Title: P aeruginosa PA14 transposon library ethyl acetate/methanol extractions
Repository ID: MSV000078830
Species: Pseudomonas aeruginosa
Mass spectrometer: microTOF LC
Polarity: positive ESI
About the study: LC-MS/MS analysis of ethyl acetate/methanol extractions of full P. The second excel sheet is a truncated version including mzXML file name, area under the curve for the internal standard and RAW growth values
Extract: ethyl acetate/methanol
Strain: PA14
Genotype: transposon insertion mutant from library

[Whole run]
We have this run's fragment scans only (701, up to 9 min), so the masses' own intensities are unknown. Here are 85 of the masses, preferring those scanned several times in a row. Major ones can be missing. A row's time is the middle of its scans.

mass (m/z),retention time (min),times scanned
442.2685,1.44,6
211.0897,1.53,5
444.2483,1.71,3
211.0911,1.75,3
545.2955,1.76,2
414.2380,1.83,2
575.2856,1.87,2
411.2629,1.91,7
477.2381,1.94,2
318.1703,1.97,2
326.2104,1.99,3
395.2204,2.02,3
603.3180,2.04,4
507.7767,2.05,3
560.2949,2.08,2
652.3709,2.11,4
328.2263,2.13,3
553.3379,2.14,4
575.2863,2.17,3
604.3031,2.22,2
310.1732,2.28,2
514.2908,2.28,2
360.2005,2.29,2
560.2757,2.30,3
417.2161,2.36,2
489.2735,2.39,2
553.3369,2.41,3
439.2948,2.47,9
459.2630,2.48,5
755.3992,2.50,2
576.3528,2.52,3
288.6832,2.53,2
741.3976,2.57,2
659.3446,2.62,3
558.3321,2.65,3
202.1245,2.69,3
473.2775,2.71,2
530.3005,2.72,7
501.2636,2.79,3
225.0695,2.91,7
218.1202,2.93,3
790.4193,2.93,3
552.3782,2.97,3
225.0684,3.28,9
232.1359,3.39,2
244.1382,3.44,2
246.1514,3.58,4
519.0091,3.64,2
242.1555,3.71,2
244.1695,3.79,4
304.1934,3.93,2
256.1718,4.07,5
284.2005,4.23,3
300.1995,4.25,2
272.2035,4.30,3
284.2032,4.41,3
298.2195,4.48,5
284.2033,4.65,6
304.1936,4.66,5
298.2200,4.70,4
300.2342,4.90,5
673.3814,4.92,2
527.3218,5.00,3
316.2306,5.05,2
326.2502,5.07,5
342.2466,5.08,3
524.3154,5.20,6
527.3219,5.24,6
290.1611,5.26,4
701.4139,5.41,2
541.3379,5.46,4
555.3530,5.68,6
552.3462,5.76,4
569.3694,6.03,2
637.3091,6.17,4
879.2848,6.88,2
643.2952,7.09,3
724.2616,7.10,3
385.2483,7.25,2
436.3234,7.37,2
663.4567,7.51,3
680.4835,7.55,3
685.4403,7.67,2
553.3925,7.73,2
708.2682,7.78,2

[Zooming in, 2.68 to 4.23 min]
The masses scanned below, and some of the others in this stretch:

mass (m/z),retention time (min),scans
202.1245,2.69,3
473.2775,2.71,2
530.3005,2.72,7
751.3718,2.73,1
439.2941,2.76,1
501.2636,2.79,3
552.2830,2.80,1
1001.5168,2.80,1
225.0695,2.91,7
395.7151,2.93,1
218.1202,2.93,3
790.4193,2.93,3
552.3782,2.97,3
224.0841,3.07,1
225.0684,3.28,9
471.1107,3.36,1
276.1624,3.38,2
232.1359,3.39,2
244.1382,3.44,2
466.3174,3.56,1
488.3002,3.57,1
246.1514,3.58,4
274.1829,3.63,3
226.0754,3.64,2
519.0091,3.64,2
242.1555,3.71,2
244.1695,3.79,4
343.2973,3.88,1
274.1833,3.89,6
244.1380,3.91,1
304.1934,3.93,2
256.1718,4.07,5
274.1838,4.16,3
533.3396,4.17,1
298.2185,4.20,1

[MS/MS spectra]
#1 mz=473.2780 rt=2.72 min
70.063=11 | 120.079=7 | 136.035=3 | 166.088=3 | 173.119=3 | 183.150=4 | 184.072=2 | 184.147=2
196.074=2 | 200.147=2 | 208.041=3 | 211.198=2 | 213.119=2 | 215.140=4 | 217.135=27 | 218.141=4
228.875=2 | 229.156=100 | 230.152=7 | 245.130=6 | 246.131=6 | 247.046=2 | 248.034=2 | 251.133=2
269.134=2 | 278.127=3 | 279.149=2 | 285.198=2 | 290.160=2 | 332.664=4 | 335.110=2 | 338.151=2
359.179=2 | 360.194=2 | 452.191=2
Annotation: Likely formula C25H36N4O5 ([M+H]+, ion C25H37N4O5+). Estimated probability 0.93.
Peak formulas, by exact mass:
  120.079 = C8H10N+
  183.150 = C10H19N2O+
  215.140 = C10H19N2O3+
  217.135 = C13H17N2O+
  229.156 = C11H21N2O3+
  246.131 = C11H20NO5+
Ranked candidates for C25H36N4O5 [M+H]+:
  0.09 CCC(C)C(NC(=O)C1CCCN1C(=O)C(Cc1ccccc1)NC(=O)C1CCCN1)C(=O)O (in silico)
  0.06 CC(C)CC(NC(=O)C1CCCN1C(=O)C(Cc1ccccc1)NC(=O)C1CCCN1)C(=O)O (in silico)
  0.85 other

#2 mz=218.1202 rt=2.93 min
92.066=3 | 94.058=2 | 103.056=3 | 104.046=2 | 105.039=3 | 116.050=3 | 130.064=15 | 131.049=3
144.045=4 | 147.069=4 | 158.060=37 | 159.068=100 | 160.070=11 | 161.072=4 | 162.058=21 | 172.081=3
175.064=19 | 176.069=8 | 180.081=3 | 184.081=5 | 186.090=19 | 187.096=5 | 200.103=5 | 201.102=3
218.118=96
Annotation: Likely formula C13H15NO2 ([M+H]+, ion C13H16NO2+). Estimated probability 0.96. Class: Quinolines and derivatives.
Peak formulas, by exact mass:
  130.064 = C9H8N+ (C4H8O2 lost)
  158.060 = C10H8NO+ (C3H8O lost)
  186.090 = C12H12NO+ (CH4O lost)
  218.118 = C13H16NO2+ (precursor)
Ranked candidates for C13H15NO2 [M+H]+:
  0.15 2-butyl-1-hydroxyquinolin-4-one, CCCCc1cc(=O)c2ccccc2n1O
  0.06 CC(C)Cc1cc(=O)c2ccccc2n1O (in silico)
  0.79 other

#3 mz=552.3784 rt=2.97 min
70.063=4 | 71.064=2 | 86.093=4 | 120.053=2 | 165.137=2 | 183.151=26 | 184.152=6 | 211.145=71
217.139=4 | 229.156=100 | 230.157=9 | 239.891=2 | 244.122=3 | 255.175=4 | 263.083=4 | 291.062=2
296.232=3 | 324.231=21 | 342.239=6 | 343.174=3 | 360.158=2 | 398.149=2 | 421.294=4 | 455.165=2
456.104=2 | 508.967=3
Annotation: Likely formula C28H49N5O6 ([M+H]+, ion C28H50N5O6+). Estimated probability 0.95.
Peak formulas, by exact mass:
  183.151 = C10H19N2O+
  211.145 = C11H19N2O2+
  324.231 = C17H30N3O3+
Ranked candidates for C28H49N5O6 [M+H]+:
  0.33 CC(C)CC(N)C(=O)N1CCCC1C(=O)NC(CC(C)C)C(=O)N1CCCC1C(=O)NC(CC(C)C)C(=O)O
  0.10 CCC(C)C(N)C(=O)N1CCCC1C(=O)NC(C(=O)N1CCCC1C(=O)NC(C(=O)O)C(C)CC)C(C)CC (in silico)
  0.57 other

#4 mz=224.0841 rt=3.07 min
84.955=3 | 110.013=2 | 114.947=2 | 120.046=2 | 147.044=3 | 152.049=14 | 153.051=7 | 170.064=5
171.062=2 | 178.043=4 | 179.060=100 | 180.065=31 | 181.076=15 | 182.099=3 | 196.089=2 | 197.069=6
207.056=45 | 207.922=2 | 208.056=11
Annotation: Likely formula C13H9N3O ([M+H]+, ion C13H10N3O+). Estimated probability 0.91.
Peak formulas, by exact mass:
  152.049 = C11H6N+ (C2H4N2O lost)
  179.060 = C12H7N2+ (CH3NO lost)
  181.076 = C12H9N2+ (HNCO lost)
  197.069 = C12H9N2O+ (HCN lost)
  207.056 = C13H7N2O+ (NH3 lost)
Ranked candidates for C13H9N3O [M+H]+:
  0.45 phenazine-1-carboxamide, NC(=O)c1cccc2nc3ccccc3nc12
  0.55 other

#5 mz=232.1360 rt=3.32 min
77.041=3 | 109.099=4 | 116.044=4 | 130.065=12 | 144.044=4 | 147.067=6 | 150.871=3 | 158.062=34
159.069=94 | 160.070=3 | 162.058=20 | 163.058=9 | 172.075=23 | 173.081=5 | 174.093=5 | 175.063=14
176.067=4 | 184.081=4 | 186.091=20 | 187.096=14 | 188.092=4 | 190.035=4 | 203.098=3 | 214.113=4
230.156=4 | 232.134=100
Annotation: Likely formula C14H17NO2 ([M+H]+, ion C14H18NO2+). Estimated probability 0.98. Class: Quinolines and derivatives.
Peak formulas, by exact mass:
  130.065 = C9H8N+
  144.044 = C9H6NO+ (C5H12O lost)
  172.075 = C11H10NO+ (C3H8O lost)
  174.093 = C11H12NO+ (C3H6O lost)
  186.091 = C12H12NO+ (C2H6O lost)
  232.134 = C14H18NO2+ (precursor)
Ranked candidates for C14H17NO2 [M+H]+:
  0.50 1-hydroxy-2-pentylquinolin-4-one, CCCCCc1cc(=O)c2ccccc2n1O
  0.50 other

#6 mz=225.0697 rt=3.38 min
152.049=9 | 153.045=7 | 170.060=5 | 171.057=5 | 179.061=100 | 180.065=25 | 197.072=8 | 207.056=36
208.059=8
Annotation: Best structure, with high confidence: phenazine-1-carboxylic acid, O=C(O)c1cccc2nc3ccccc3nc12 (C13H8N2O2, [M+H]+). Estimated probability 1.00. Class: Diazanaphthalenes.
Peak formulas, by exact mass:
  152.049 = C11H6N+ (C2H3NO2 lost)
  170.060 = C11H8NO+ (C2HNO lost)
  171.057 = C10H7N2O+ (C3H2O lost)
  179.061 = C12H7N2+ (CH2O2 lost)
  197.072 = C12H9N2O+ (CO lost)
  207.056 = C13H7N2O+ (H2O lost)
Ranked candidates for C13H8N2O2 [M+H]+:
  1.00 phenazine-1-carboxylic acid, O=C(O)c1cccc2nc3ccccc3nc12
  0.00 other

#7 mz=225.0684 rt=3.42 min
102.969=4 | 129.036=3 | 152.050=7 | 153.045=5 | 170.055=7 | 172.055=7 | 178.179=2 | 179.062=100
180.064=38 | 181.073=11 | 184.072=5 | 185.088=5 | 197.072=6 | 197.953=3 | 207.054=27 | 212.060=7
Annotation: Best structure, with high confidence: phenazine-1-carboxylic acid, O=C(O)c1cccc2nc3ccccc3nc12 (C13H8N2O2, [M+H]+). Estimated probability 0.95.
Peak formulas, by exact mass:
  152.050 = C11H6N+ (C2H3NO2 lost)
  179.062 = C12H7N2+ (CH2O2 lost)
  197.072 = C12H9N2O+ (CO lost)
  207.054 = C13H7N2O+ (H2O lost)
Ranked candidates for C13H8N2O2 [M+H]+:
  0.95 phenazine-1-carboxylic acid, O=C(O)c1cccc2nc3ccccc3nc12
  0.05 other

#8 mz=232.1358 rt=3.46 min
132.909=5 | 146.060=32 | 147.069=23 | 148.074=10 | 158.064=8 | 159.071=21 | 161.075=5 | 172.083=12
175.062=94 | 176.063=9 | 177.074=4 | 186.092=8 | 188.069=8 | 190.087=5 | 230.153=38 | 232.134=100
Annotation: Likely formula C14H17NO2 ([M+H]+, ion C14H18NO2+). Estimated probability 0.95. Class: Quinolines and derivatives.
Peak formulas, by exact mass:
  146.060 = C9H8NO+ (C5H10O lost)
  186.092 = C12H12NO+ (C2H6O lost)
  188.069 = C11H10NO2+ (C3H8 lost)
  190.087 = C11H12NO2+ (C3H6 lost)
  232.134 = C14H18NO2+ (precursor)
Ranked candidates for C14H17NO2 [M+H]+:
  0.17 3-hydroxy-2-pentyl-1H-quinolin-4-one, CCCCCc1nc2ccccc2c(O)c1O (in silico)
  0.83 other

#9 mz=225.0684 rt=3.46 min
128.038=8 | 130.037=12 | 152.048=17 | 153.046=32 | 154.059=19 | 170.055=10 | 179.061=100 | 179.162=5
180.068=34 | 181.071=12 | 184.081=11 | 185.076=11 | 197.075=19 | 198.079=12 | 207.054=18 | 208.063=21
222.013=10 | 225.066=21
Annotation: Best structure, with high confidence: phenazine-1-carboxylic acid, O=C(O)c1cccc2nc3ccccc3nc12 (C13H8N2O2, [M+H]+). Estimated probability 0.95.
Peak formulas, by exact mass:
  152.048 = C11H6N+ (C2H3NO2 lost)
  179.061 = C12H7N2+ (CH2O2 lost)
  207.054 = C13H7N2O+ (H2O lost)
  225.066 = C13H9N2O2+ (precursor)
Ranked candidates for C13H8N2O2 [M+H]+:
  0.95 phenazine-1-carboxylic acid, O=C(O)c1cccc2nc3ccccc3nc12
  0.05 other

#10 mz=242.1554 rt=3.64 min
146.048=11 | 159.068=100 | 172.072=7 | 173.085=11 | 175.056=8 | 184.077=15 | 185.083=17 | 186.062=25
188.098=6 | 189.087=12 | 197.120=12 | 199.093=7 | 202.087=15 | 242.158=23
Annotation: Composition C16H20NO+; not identified further. Estimated probability 0.92.
Peak formulas, by exact mass:
  184.077 = C12H10NO+ (C4H10 lost)

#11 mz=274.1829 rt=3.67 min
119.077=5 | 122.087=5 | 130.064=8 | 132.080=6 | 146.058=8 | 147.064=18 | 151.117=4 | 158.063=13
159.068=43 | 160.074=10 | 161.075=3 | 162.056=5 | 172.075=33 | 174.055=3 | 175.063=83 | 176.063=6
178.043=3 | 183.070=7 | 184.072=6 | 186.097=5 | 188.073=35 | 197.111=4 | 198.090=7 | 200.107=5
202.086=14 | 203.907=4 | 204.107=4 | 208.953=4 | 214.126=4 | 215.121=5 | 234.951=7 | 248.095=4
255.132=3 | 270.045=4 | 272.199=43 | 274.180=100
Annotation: Likely formula C17H23NO2 ([M+H]+, ion C17H24NO2+). Estimated probability 0.94. Class: Quinolines and derivatives.
Peak formulas, by exact mass:
  130.064 = C9H8N+
  132.080 = C9H10N+
  162.056 = C9H8NO2+
  172.075 = C11H10NO+
  200.107 = C13H14NO+ (C4H10O lost)
  202.086 = C12H12NO2+ (C5H12 lost)
  274.180 = C17H24NO2+ (precursor)
Ranked candidates for C17H23NO2 [M+H]+:
  0.11 1-hydroxy-2-octylquinolin-4-one, CCCCCCCCc1cc(=O)c2ccccc2n1O
  0.11 3-hydroxy-2-octyl-1H-quinolin-4-one, CCCCCCCCc1nc2ccccc2c(O)c1O (in silico)
  0.07 2-heptyl-1-methoxy-4(1H)-quinolinone, CCCCCCCc1cc(=O)c2ccccc2n1OC
  0.03 CCCCCCCc1[nH]c2ccccc2c(=O)c1OC (in silico)
  0.68 other

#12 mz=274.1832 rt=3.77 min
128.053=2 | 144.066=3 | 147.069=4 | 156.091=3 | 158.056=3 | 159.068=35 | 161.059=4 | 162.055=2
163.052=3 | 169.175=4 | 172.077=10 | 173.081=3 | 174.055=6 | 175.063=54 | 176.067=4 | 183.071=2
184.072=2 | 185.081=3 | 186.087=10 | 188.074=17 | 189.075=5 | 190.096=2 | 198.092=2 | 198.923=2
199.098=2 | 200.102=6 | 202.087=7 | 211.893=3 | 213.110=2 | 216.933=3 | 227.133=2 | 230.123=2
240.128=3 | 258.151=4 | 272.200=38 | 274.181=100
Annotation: Likely formula C17H23NO2 ([M+H]+, ion C17H24NO2+). Estimated probability 0.95. Class: Quinolines and derivatives.
Peak formulas, by exact mass:
  161.059 = C10H9O2+
  172.077 = C11H10NO+
  174.055 = C10H8NO2+
  202.087 = C12H12NO2+ (C5H12 lost)
  258.151 = C16H20NO2+ (CH4 lost)
  274.181 = C17H24NO2+ (precursor)
Ranked candidates for C17H23NO2 [M+H]+:
  0.11 1-hydroxy-2-octylquinolin-4-one, CCCCCCCCc1cc(=O)c2ccccc2n1O
  0.11 3-hydroxy-2-octyl-1H-quinolin-4-one, CCCCCCCCc1nc2ccccc2c(O)c1O (in silico)
  0.07 2-heptyl-1-methoxy-4(1H)-quinolinone, CCCCCCCc1cc(=O)c2ccccc2n1OC
  0.03 CCCCCCCc1[nH]c2ccccc2c(=O)c1OC (in silico)
  0.68 other

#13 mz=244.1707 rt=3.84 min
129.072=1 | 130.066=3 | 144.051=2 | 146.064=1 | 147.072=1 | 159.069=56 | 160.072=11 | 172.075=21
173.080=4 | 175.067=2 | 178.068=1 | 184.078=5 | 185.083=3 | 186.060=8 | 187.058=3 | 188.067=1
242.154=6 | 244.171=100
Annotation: Likely formula C16H21NO ([M+H]+, ion C16H22NO+). Estimated probability 0.90. Class: Quinolines and derivatives.
Peak formulas, by exact mass:
  130.066 = C9H8N+
  172.075 = C11H10NO+ (C5H12 lost)
  244.171 = C16H22NO+ (precursor)

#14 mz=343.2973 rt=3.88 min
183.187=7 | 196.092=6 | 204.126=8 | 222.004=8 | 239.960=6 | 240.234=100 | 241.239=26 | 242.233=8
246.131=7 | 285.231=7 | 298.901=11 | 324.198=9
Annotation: Composition C19H39N2O3+; not identified further. Estimated probability 0.93.
Peak formulas, by exact mass:
  183.187 = C11H23N2+
  240.234 = C15H30NO+

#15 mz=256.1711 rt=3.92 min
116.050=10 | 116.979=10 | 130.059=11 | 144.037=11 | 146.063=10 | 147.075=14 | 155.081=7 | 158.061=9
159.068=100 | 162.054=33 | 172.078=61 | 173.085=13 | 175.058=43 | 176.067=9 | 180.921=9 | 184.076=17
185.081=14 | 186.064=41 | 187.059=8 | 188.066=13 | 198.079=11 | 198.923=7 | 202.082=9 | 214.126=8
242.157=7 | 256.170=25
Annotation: Composition C17H22NO+; not identified further. Estimated probability 0.99.
Peak formulas, by exact mass:
  116.050 = C8H6N+
  158.061 = C10H8NO+ (C7H14 lost)
  172.078 = C11H10NO+ (C6H12 lost)
  184.076 = C12H10NO+ (C5H12 lost)
  256.170 = C17H22NO+ (precursor)

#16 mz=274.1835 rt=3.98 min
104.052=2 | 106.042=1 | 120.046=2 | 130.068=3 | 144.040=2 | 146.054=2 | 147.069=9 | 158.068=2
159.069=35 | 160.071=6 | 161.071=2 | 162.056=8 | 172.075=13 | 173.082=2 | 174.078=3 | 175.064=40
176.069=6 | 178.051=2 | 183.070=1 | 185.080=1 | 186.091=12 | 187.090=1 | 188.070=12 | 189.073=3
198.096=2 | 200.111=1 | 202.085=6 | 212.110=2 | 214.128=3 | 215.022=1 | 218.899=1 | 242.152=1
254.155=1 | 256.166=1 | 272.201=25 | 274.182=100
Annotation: Likely formula C17H23NO2 ([M+H]+, ion C17H24NO2+). Estimated probability 0.95. Class: Quinolines and derivatives.
Peak formulas, by exact mass:
  120.046 = C7H6NO+
  162.056 = C9H8NO2+
  172.075 = C11H10NO+
  186.091 = C12H12NO+ (C5H12O lost)
  188.070 = C11H10NO2+ (C6H14 lost)
  202.085 = C12H12NO2+ (C5H12 lost)
  274.182 = C17H24NO2+ (precursor)
Ranked candidates for C17H23NO2 [M+H]+:
  0.11 1-hydroxy-2-octylquinolin-4-one, CCCCCCCCc1cc(=O)c2ccccc2n1O
  0.11 3-hydroxy-2-octyl-1H-quinolin-4-one, CCCCCCCCc1nc2ccccc2c(O)c1O (in silico)
  0.07 2-heptyl-1-methoxy-4(1H)-quinolinone, CCCCCCCc1cc(=O)c2ccccc2n1OC
  0.03 CCCCCCCc1[nH]c2ccccc2c(=O)c1OC (in silico)
  0.68 other

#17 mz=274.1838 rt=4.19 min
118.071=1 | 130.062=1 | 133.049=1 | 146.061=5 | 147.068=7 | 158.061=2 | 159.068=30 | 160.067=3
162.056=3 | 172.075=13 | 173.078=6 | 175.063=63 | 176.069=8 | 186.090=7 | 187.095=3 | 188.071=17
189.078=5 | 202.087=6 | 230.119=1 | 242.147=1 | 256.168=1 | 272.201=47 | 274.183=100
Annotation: Likely formula C17H23NO2 ([M+H]+, ion C17H24NO2+). Estimated probability 0.99. Class: Quinolines and derivatives.
Peak formulas, by exact mass:
  146.061 = C9H8NO+
  162.056 = C9H8NO2+
  172.075 = C11H10NO+
  186.090 = C12H12NO+ (C5H12O lost)
  188.071 = C11H10NO2+ (C6H14 lost)
  202.087 = C12H12NO2+ (C5H12 lost)
  274.183 = C17H24NO2+ (precursor)
Ranked candidates for C17H23NO2 [M+H]+:
  0.11 1-hydroxy-2-octylquinolin-4-one, CCCCCCCCc1cc(=O)c2ccccc2n1O
  0.11 3-hydroxy-2-octyl-1H-quinolin-4-one, CCCCCCCCc1nc2ccccc2c(O)c1O (in silico)
  0.07 2-heptyl-1-methoxy-4(1H)-quinolinone, CCCCCCCc1cc(=O)c2ccccc2n1OC
  0.03 CCCCCCCc1[nH]c2ccccc2c(=O)c1OC (in silico)
  0.68 other

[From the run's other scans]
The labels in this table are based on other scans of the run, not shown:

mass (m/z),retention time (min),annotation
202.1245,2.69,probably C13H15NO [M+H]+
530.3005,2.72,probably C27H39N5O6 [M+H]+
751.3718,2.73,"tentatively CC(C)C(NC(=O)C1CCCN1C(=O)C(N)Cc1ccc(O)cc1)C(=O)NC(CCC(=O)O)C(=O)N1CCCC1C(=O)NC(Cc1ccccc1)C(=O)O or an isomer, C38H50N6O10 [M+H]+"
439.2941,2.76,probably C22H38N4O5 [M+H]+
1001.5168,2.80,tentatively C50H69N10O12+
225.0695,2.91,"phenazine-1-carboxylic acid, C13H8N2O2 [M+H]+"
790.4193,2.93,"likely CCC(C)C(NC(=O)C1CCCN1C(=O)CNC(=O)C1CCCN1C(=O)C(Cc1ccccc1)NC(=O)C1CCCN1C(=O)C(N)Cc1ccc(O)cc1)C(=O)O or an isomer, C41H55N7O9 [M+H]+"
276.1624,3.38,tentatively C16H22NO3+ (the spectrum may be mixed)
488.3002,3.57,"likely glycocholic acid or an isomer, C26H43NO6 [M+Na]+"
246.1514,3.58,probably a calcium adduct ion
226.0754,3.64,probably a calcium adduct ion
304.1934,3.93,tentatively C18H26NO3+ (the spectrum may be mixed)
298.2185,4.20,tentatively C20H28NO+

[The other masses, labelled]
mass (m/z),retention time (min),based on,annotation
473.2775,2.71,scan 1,probably C25H36N4O5 [M+H]+
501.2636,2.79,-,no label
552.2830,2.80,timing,probably [M+Na]+ of the molecule that gives 530.3005 (C27H39N5O6)
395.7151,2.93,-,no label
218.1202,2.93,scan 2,probably C13H15NO2 [M+H]+
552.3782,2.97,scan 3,probably C28H49N5O6 [M+H]+
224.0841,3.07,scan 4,probably C13H9N3O [M+H]+
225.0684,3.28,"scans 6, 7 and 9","phenazine-1-carboxylic acid, C13H8N2O2 [M+H]+"
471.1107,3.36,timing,probably [2M+Na]+ of the molecule that gives 225.0684 (phenazine-1-carboxylic acid)
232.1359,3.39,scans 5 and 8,probably C14H17NO2 [M+H]+
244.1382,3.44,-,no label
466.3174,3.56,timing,probably [M+H]+ of the molecule that gives 488.3002 (likely glycocholic acid or an isomer)
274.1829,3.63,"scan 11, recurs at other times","probably C17H23NO2 [M+H]+ (perhaps background, or a peak's tail)"
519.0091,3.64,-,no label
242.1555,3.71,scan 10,C16H20NO+
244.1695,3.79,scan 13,probably C16H21NO [M+H]+
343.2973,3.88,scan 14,C19H39N2O3+
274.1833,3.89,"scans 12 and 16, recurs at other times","probably C17H23NO2 [M+H]+ (perhaps background, or a peak's tail)"
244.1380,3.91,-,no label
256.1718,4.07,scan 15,C17H22NO+
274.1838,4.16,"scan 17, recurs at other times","probably C17H23NO2 [M+H]+ (perhaps background, or a peak's tail)"
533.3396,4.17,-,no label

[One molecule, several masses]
- At 2.72 min, 2 masses probably come from one molecule, C27H39N5O6: 530.3005 [M+H]+ and 552.2830 [M+Na]+.
- At 3.28 min, 2 masses probably come from one molecule, phenazine-1-carboxylic acid (C13H8N2O2): 225.0684 [M+H]+ and 471.1107 [2M+Na]+.
- At 3.57 min, 2 masses probably come from one molecule, likely glycocholic acid or an isomer (C26H43NO6): 488.3002 [M+Na]+ and 466.3174 [M+H]+.